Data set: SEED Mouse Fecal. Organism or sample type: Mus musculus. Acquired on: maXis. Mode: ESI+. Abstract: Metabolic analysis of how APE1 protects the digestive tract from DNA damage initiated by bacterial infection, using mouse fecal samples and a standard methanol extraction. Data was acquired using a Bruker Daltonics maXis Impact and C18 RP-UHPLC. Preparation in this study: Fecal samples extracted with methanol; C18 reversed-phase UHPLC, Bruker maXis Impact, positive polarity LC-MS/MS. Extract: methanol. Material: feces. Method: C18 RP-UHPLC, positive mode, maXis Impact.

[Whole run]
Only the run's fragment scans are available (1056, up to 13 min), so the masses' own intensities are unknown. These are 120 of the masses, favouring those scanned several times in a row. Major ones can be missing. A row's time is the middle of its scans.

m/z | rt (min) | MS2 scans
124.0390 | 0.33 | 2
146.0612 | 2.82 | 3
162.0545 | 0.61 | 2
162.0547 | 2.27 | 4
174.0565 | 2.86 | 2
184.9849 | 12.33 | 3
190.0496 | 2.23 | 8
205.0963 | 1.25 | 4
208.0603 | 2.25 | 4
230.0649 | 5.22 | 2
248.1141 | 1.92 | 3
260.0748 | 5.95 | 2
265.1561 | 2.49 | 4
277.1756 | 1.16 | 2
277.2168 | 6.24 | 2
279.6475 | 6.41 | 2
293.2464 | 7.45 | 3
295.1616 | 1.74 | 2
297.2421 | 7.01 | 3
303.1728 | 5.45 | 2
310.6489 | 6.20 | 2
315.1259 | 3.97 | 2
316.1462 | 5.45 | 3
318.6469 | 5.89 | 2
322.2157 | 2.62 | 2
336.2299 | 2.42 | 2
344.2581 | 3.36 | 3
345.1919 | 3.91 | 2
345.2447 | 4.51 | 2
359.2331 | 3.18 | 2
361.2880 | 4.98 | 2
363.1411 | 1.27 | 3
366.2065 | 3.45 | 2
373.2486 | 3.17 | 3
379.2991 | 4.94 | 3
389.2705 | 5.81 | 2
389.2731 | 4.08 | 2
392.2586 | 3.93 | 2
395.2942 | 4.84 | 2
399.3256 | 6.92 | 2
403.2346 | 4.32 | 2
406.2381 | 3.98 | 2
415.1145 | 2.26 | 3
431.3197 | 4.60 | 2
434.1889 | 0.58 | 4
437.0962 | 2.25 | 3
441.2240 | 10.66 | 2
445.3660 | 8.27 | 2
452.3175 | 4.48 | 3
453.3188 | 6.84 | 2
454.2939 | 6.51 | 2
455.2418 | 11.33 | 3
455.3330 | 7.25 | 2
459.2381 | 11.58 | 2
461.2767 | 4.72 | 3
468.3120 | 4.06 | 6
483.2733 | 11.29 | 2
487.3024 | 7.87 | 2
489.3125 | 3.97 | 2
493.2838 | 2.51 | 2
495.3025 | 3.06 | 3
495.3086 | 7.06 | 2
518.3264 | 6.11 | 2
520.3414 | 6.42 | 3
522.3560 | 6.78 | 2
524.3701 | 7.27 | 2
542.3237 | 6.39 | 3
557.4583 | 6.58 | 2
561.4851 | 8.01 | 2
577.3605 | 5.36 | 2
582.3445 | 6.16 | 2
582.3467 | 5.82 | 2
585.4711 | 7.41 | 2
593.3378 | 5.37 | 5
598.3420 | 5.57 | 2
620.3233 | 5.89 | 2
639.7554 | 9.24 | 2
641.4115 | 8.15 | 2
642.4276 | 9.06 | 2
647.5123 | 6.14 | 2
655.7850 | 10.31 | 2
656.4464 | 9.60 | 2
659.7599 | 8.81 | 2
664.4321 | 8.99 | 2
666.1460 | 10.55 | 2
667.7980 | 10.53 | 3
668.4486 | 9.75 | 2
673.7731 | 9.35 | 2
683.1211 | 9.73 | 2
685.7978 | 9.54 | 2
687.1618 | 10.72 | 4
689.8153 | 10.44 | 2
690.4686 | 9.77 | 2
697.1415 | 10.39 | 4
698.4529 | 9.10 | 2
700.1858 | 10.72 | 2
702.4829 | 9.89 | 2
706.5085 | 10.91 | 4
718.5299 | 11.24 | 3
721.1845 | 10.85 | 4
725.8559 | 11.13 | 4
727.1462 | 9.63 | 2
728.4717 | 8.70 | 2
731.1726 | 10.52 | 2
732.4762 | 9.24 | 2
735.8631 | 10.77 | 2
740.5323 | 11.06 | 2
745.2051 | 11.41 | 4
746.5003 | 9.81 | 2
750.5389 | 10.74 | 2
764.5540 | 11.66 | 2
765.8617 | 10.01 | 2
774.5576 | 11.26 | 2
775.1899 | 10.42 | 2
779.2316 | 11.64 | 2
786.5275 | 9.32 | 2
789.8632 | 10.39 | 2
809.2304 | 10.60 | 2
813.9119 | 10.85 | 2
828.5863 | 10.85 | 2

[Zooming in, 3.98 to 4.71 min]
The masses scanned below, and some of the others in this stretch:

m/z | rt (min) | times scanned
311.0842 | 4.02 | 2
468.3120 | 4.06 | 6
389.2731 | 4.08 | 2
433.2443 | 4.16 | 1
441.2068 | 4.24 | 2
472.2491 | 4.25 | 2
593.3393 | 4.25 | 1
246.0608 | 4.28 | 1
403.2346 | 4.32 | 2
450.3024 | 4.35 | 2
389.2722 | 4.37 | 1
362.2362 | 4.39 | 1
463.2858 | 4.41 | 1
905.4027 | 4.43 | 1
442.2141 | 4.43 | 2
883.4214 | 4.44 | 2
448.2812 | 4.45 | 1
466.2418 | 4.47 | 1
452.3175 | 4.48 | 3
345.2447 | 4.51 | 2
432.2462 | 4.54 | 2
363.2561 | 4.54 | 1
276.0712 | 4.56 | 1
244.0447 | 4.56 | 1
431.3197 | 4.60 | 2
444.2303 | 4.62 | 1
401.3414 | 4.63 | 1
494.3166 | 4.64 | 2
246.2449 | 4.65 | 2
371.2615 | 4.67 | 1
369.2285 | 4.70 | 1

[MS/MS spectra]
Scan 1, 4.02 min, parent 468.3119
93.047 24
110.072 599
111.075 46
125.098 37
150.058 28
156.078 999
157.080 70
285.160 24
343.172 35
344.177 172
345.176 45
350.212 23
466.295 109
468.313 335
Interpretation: Best ion formula, uncertain: C24H42N3O6+.
Peak formulas, by exact mass:
  468.313 C24H42N3O6+ (precursor)
  110.072 C5H8N3+

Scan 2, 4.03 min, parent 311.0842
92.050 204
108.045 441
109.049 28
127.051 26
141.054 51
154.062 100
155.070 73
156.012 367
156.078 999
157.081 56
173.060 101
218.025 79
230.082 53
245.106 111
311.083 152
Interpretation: Tentatively Sulfadimethoxine, COc1cc(NS(=O)(=O)c2ccc(N)cc2)nc(OC)n1 (C12H14N4O4S, [M+H]+). This scan alone may not settle the call.
Structure candidates for C12H14N4O4S [M+H]+, most likely first:
  Sulfadimethoxine, COc1cc(NS(=O)(=O)c2ccc(N)cc2)nc(OC)n1, p=0.68
  sulphamoprine, COc1cc(OC)nc(NS(=O)(=O)c2ccc(N)cc2)n1, p=0.08
  Sulfadoxine, COc1ncnc(NS(=O)(=O)c2ccc(N)cc2)c1OC, p=0.04
  other, p=0.20
Peak formulas, by exact mass:
  311.083 C12H15N4O4S+ (precursor)
  245.106 C12H13N4O2+ (loss of H2O2S)
  218.025 C6H8N3O4S+ (loss of C6H7N)
  156.078 C6H10N3O2+
  156.012 C6H6NO2S+
  155.070 C8H11O3+
  154.062 C6H8N3O2+
  141.054 C7H9O3+
  108.045 C6H6NO+
  92.050 C6H6N+

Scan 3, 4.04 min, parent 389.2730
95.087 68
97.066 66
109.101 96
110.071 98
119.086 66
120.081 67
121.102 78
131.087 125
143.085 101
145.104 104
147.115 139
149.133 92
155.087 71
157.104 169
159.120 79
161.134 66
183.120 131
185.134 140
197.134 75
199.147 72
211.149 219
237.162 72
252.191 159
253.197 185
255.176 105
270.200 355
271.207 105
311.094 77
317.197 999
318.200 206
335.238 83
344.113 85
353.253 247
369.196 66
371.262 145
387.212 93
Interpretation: Composition C24H37O4+; not identified further.

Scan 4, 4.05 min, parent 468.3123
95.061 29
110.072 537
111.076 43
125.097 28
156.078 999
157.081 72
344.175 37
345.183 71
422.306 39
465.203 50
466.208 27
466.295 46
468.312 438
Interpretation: Likely formula C24H41N3O6 ([M+H]+, ion C24H42N3O6+).
Peak formulas, by exact mass:
  468.312 C24H42N3O6+ (precursor)
  156.078 C6H10N3O2+
  110.072 C5H8N3+

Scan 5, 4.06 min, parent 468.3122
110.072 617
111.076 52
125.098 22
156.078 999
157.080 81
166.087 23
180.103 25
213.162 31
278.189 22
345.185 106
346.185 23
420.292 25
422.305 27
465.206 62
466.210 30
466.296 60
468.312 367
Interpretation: Likely formula C24H41N3O6 ([M+H]+, ion C24H42N3O6+).
Peak formulas, by exact mass:
  468.312 C24H42N3O6+ (precursor)
  156.078 C6H10N3O2+
  110.072 C5H8N3+

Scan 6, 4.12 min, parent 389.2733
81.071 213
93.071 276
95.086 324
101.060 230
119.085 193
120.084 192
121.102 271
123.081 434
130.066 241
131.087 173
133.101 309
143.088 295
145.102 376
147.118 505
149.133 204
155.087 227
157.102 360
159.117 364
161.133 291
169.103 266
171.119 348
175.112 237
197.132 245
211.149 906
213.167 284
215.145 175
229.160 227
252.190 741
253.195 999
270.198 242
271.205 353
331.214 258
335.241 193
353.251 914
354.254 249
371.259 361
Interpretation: Likely formula C24H40O6 ([M+H-2H2O]+, ion C24H37O4+). Class: Steroids and steroid derivatives.
Structure candidates for C24H40O6 [M+H-2H2O]+, most likely first:
  CC(CCC(=O)O)C1C(O)CC2C3C(O)C(O)C4CC(O)CCC4(C)C3CCC21C (in silico), p=0.19
  other, p=0.81
Peak formulas, by exact mass:
  371.259 C24H35O3+ (loss of H2O)
  353.251 C24H33O2+ (loss of 2 H2O)
  335.241 C24H31O+ (loss of 3 H2O)
  271.205 C19H27O+
  253.195 C19H25+
  229.160 C16H21O+
  215.145 C15H19O+
  211.149 C16H19+
  197.132 C15H17+
  175.112 C12H15O+
  171.119 C13H15+
  169.103 C13H13+
  161.133 C12H17+
  159.117 C12H15+
  157.102 C12H13+
  155.087 C12H11+
  149.133 C11H17+
  147.118 C11H15+
  145.102 C11H13+
  133.101 C10H13+
  131.087 C10H11+
  123.081 C8H11O+
  121.102 C9H13+
  119.085 C9H11+
  101.060 C5H9O2+
  95.086 C7H11+
  93.071 C7H9+
  81.071 C6H9+

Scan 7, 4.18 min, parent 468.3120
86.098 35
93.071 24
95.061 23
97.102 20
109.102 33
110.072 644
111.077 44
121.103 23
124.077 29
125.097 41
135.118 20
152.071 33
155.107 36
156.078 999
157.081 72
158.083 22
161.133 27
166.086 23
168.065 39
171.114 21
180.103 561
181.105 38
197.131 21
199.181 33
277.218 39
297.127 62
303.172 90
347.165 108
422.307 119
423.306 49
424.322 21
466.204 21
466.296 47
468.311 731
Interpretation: Best ion formula, uncertain: C24H42N3O6+. This scan alone may not settle the call.
Peak formulas, by exact mass:
  468.311 C24H42N3O6+ (precursor)
  180.103 C10H14NO2+
  125.097 C8H13O+
  110.072 C5H8N3+

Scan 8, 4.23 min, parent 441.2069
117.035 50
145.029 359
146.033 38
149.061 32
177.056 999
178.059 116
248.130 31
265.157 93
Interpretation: Likely formula C24H28N2O6 ([M+H]+, ion C24H29N2O6+). This scan alone may not settle the call.
Structure candidates for C24H28N2O6 [M+H]+, most likely first:
  Diferuloyl putrescine, COc1cc(C=CC(=O)NCCCCNC(=O)C=Cc2ccc(O)c(OC)c2)ccc1O, p=0.34
  other, p=0.66
Peak formulas, by exact mass:
  177.056 C10H9O3+
  145.029 C9H5O2+
  117.035 C8H5O+

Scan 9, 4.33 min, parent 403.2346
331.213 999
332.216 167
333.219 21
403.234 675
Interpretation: Likely formula C18H36O8 ([M+Na]+, ion C18H36NaO8+).

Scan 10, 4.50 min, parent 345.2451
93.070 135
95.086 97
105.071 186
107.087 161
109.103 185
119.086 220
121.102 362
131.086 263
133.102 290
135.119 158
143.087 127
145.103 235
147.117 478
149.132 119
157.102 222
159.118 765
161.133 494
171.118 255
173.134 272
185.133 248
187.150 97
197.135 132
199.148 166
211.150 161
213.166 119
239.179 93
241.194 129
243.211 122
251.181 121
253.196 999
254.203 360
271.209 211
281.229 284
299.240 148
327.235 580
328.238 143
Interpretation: Composition C22H33O3+; not identified further.
Structure candidates, most likely first:
  Dinorhyocholic acid, CC(C(=O)O)C1CCC2C3C(O)C(O)C4CC(O)CCC4(C)C3CCC12C as [M+H-2H2O]+, p=0.17
  CC1C(=O)OC2CC3C4CCC5CC6OC6CC5(C)C4CCC3(C)C21 as [M+H]+, p=0.09
  CC1C(=O)OC2CC3C4CCC5CC(O)C(O)CC5(C)C4CCC3(C)C21 as [M+H-H2O]+, p=0.07
  CC(C(=O)O)C1CCC2C3CC(=O)C45CC4CCC5(C)C3CCC12C as [M+H]+, p=0.04
  CC1C(=O)OC2CC3C4CCC5CC(=O)CCC5(C)C4CCC3(C)C21 as [M+H]+, p=0.04
  other, p=0.59
Peak formulas, by exact mass:
  327.235 C22H31O2+ (loss of H2O)
  299.240 C21H31O+ (loss of CH2O2)
  281.229 C21H29+ (loss of CH2O2 + H2O)
  271.209 C19H27O+ (loss of C3H6O2)
  253.196 C19H25+ (loss of C3H8O3)
  251.181 C19H23+
  243.211 C18H27+
  241.194 C18H25+
  239.179 C18H23+
  213.166 C16H21+
  211.150 C16H19+
  199.148 C15H19+
  197.135 C15H17+
  187.150 C14H19+
  185.133 C14H17+
  173.134 C13H17+
  171.118 C13H15+
  161.133 C12H17+
  159.118 C12H15+
  157.102 C12H13+
  149.132 C11H17+
  147.117 C11H15+
  145.103 C11H13+
  143.087 C11H11+
  135.119 C10H15+
  133.102 C10H13+
  131.086 C10H11+
  121.102 C9H13+
  119.086 C9H11+
  109.103 C8H13+
  107.087 C8H11+
  105.071 C8H9+
  95.086 C7H11+
  93.070 C7H9+

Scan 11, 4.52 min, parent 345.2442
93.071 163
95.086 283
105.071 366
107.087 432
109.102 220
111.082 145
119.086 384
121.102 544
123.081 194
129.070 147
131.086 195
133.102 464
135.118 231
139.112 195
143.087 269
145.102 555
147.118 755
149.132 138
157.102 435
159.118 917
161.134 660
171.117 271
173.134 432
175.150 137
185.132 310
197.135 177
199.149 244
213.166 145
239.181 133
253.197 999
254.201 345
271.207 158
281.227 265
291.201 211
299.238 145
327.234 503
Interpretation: Composition C22H33O3+; not identified further.
Structure candidates, most likely first:
  Dinorhyocholic acid, CC(C(=O)O)C1CCC2C3C(O)C(O)C4CC(O)CCC4(C)C3CCC12C as [M+H-2H2O]+, p=0.17
  CC1C(=O)OC2CC3C4CCC5CC6OC6CC5(C)C4CCC3(C)C21 as [M+H]+, p=0.09
  CC1C(=O)OC2CC3C4CCC5CC(O)C(O)CC5(C)C4CCC3(C)C21 as [M+H-H2O]+, p=0.07
  CC(C(=O)O)C1CCC2C3CC(=O)C45CC4CCC5(C)C3CCC12C as [M+H]+, p=0.04
  CC1C(=O)OC2CC3C4CCC5CC(=O)CCC5(C)C4CCC3(C)C21 as [M+H]+, p=0.04
  other, p=0.59
Peak formulas, by exact mass:
  327.234 C22H31O2+ (loss of H2O)
  299.238 C21H31O+ (loss of CH2O2)
  281.227 C21H29+ (loss of CH2O2 + H2O)
  271.207 C19H27O+ (loss of C3H6O2)
  253.197 C19H25+ (loss of C3H8O3)
  239.181 C18H23+
  213.166 C16H21+
  199.149 C15H19+
  185.132 C14H17+
  175.150 C13H19+
  173.134 C13H17+
  171.117 C13H15+
  161.134 C12H17+
  159.118 C12H15+
  157.102 C12H13+
  149.132 C11H17+
  147.118 C11H15+
  145.102 C11H13+
  143.087 C11H11+
  139.112 C9H15O+
  135.118 C10H15+
  133.102 C10H13+
  131.086 C10H11+
  129.070 C10H9+
  123.081 C8H11O+
  121.102 C9H13+
  119.086 C9H11+
  111.082 C7H11O+
  109.102 C8H13+
  107.087 C8H11+
  105.071 C8H9+
  95.086 C7H11+
  93.071 C7H9+

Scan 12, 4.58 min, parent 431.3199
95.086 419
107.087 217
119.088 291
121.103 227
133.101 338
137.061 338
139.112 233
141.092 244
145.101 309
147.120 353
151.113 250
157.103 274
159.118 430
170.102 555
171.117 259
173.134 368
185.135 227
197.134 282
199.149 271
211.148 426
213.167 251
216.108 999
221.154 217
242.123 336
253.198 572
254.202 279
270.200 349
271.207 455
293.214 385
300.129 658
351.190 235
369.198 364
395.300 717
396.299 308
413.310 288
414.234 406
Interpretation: Best ion formula, uncertain: C27H43O4+.
Peak formulas, by exact mass:
  413.310 C27H41O3+ (loss of H2O)
  395.300 C27H39O2+ (loss of 2 H2O)
  293.214 C18H29O3+
  271.207 C19H27O+
  253.198 C19H25+
  221.154 C14H21O2+
  211.148 C16H19+
  199.149 C15H19+
  197.134 C15H17+
  185.135 C14H17+
  173.134 C13H17+
  171.117 C13H15+
  159.118 C12H15+
  157.103 C12H13+
  151.113 C10H15O+
  145.101 C11H13+
  141.092 C8H13O2+
  139.112 C9H15O+
  137.061 C8H9O2+
  133.101 C10H13+
  121.103 C9H13+
  107.087 C8H11+
  95.086 C7H11+

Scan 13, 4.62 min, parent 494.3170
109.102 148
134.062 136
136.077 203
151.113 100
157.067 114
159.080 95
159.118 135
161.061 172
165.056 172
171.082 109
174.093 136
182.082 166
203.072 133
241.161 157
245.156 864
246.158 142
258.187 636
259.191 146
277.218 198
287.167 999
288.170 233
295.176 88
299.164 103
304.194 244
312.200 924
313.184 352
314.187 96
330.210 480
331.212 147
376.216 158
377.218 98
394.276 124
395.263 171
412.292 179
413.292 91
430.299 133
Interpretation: Likely formula C27H43NO7 ([M+H]+, ion C27H44NO7+). This scan alone may not settle the call.
Peak formulas, by exact mass:
  430.299 C26H40NO4+ (loss of CH2O2 + H2O)
  413.292 C23H41O6+ (loss of C4H3NO)
  394.276 C26H36NO2+
  376.216 C21H30NO5+
  330.210 C20H28NO3+
  312.200 C13H30NO7+
  304.194 C18H26NO3+
  295.176 C13H27O7+
  287.167 C18H23O3+
  277.218 C18H29O2+
  258.187 C17H24NO+
  245.156 C16H21O2+
  241.161 C17H21O+
  203.072 C12H11O3+
  182.082 C9H12NO3+
  174.093 C11H12NO+
  171.082 C12H11O+
  165.056 C9H9O3+
  161.061 C10H9O2+
  159.118 C12H15+
  159.080 C11H11O+
  157.067 C11H9O+
  151.113 C10H15O+
  136.077 C8H10NO+
  109.102 C8H13+

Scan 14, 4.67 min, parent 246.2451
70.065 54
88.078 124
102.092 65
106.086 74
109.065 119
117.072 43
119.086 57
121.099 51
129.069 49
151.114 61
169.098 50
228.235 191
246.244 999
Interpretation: Composition C14H32NO2+; not identified further. This scan alone may not settle the call.
Peak formulas, by exact mass:
  246.244 C14H32NO2+ (precursor)
  228.235 C14H30NO+ (loss of H2O)

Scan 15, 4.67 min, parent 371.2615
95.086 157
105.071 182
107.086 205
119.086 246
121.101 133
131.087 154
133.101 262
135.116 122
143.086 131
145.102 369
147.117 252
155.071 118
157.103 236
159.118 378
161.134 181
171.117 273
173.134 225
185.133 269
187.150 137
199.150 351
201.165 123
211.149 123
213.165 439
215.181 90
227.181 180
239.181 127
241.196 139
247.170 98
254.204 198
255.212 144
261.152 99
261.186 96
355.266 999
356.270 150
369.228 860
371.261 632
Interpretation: Composition C24H35O3+; not identified further.
Peak formulas, by exact mass:
  371.261 C24H35O3+ (precursor)
  261.186 C17H25O2+
  255.212 C19H27+
  247.170 C16H23O2+
  241.196 C18H25+
  239.181 C18H23+
  227.181 C17H23+
  215.181 C16H23+
  213.165 C16H21+
  211.149 C16H19+
  201.165 C15H21+
  199.150 C15H19+
  187.150 C14H19+
  185.133 C14H17+
  173.134 C13H17+
  171.117 C13H15+
  161.134 C12H17+
  159.118 C12H15+
  157.103 C12H13+
  155.071 C8H11O3+
  147.117 C11H15+
  145.102 C11H13+
  143.086 C11H11+
  135.116 C10H15+
  133.101 C10H13+
  131.087 C10H11+
  121.101 C9H13+
  119.086 C9H11+
  107.086 C8H11+
  105.071 C8H9+
  95.086 C7H11+

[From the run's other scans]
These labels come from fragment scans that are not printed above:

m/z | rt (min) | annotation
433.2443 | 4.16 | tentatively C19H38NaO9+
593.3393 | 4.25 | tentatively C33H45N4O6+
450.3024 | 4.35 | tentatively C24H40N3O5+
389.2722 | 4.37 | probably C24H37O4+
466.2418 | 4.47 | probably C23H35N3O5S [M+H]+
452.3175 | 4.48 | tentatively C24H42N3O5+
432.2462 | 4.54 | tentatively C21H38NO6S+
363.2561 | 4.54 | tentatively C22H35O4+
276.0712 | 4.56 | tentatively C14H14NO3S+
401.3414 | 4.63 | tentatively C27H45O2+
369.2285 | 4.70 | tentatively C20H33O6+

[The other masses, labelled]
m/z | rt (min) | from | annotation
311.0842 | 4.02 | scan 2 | tentatively Sulfadimethoxine, C12H14N4O4S [M+H]+, often an added standard
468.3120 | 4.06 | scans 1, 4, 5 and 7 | probably C24H41N3O6 [M+H]+
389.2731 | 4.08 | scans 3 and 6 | probably C24H40O6 [M+H-2H2O]+
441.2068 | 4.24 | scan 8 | probably C24H28N2O6 [M+H]+
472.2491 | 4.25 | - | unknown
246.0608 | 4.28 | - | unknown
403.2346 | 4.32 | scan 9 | probably C18H36O8 [M+Na]+
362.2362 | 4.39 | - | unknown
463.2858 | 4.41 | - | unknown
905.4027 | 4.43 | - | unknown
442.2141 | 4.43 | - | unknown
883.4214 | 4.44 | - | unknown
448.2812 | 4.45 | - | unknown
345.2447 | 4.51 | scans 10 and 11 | C22H33O3+
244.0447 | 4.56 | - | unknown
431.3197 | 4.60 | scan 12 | tentatively C27H43O4+
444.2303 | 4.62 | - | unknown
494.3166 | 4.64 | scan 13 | probably C27H43NO7 [M+H]+
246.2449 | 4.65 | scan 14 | probably C14H32NO2+
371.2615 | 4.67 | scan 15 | C24H35O3+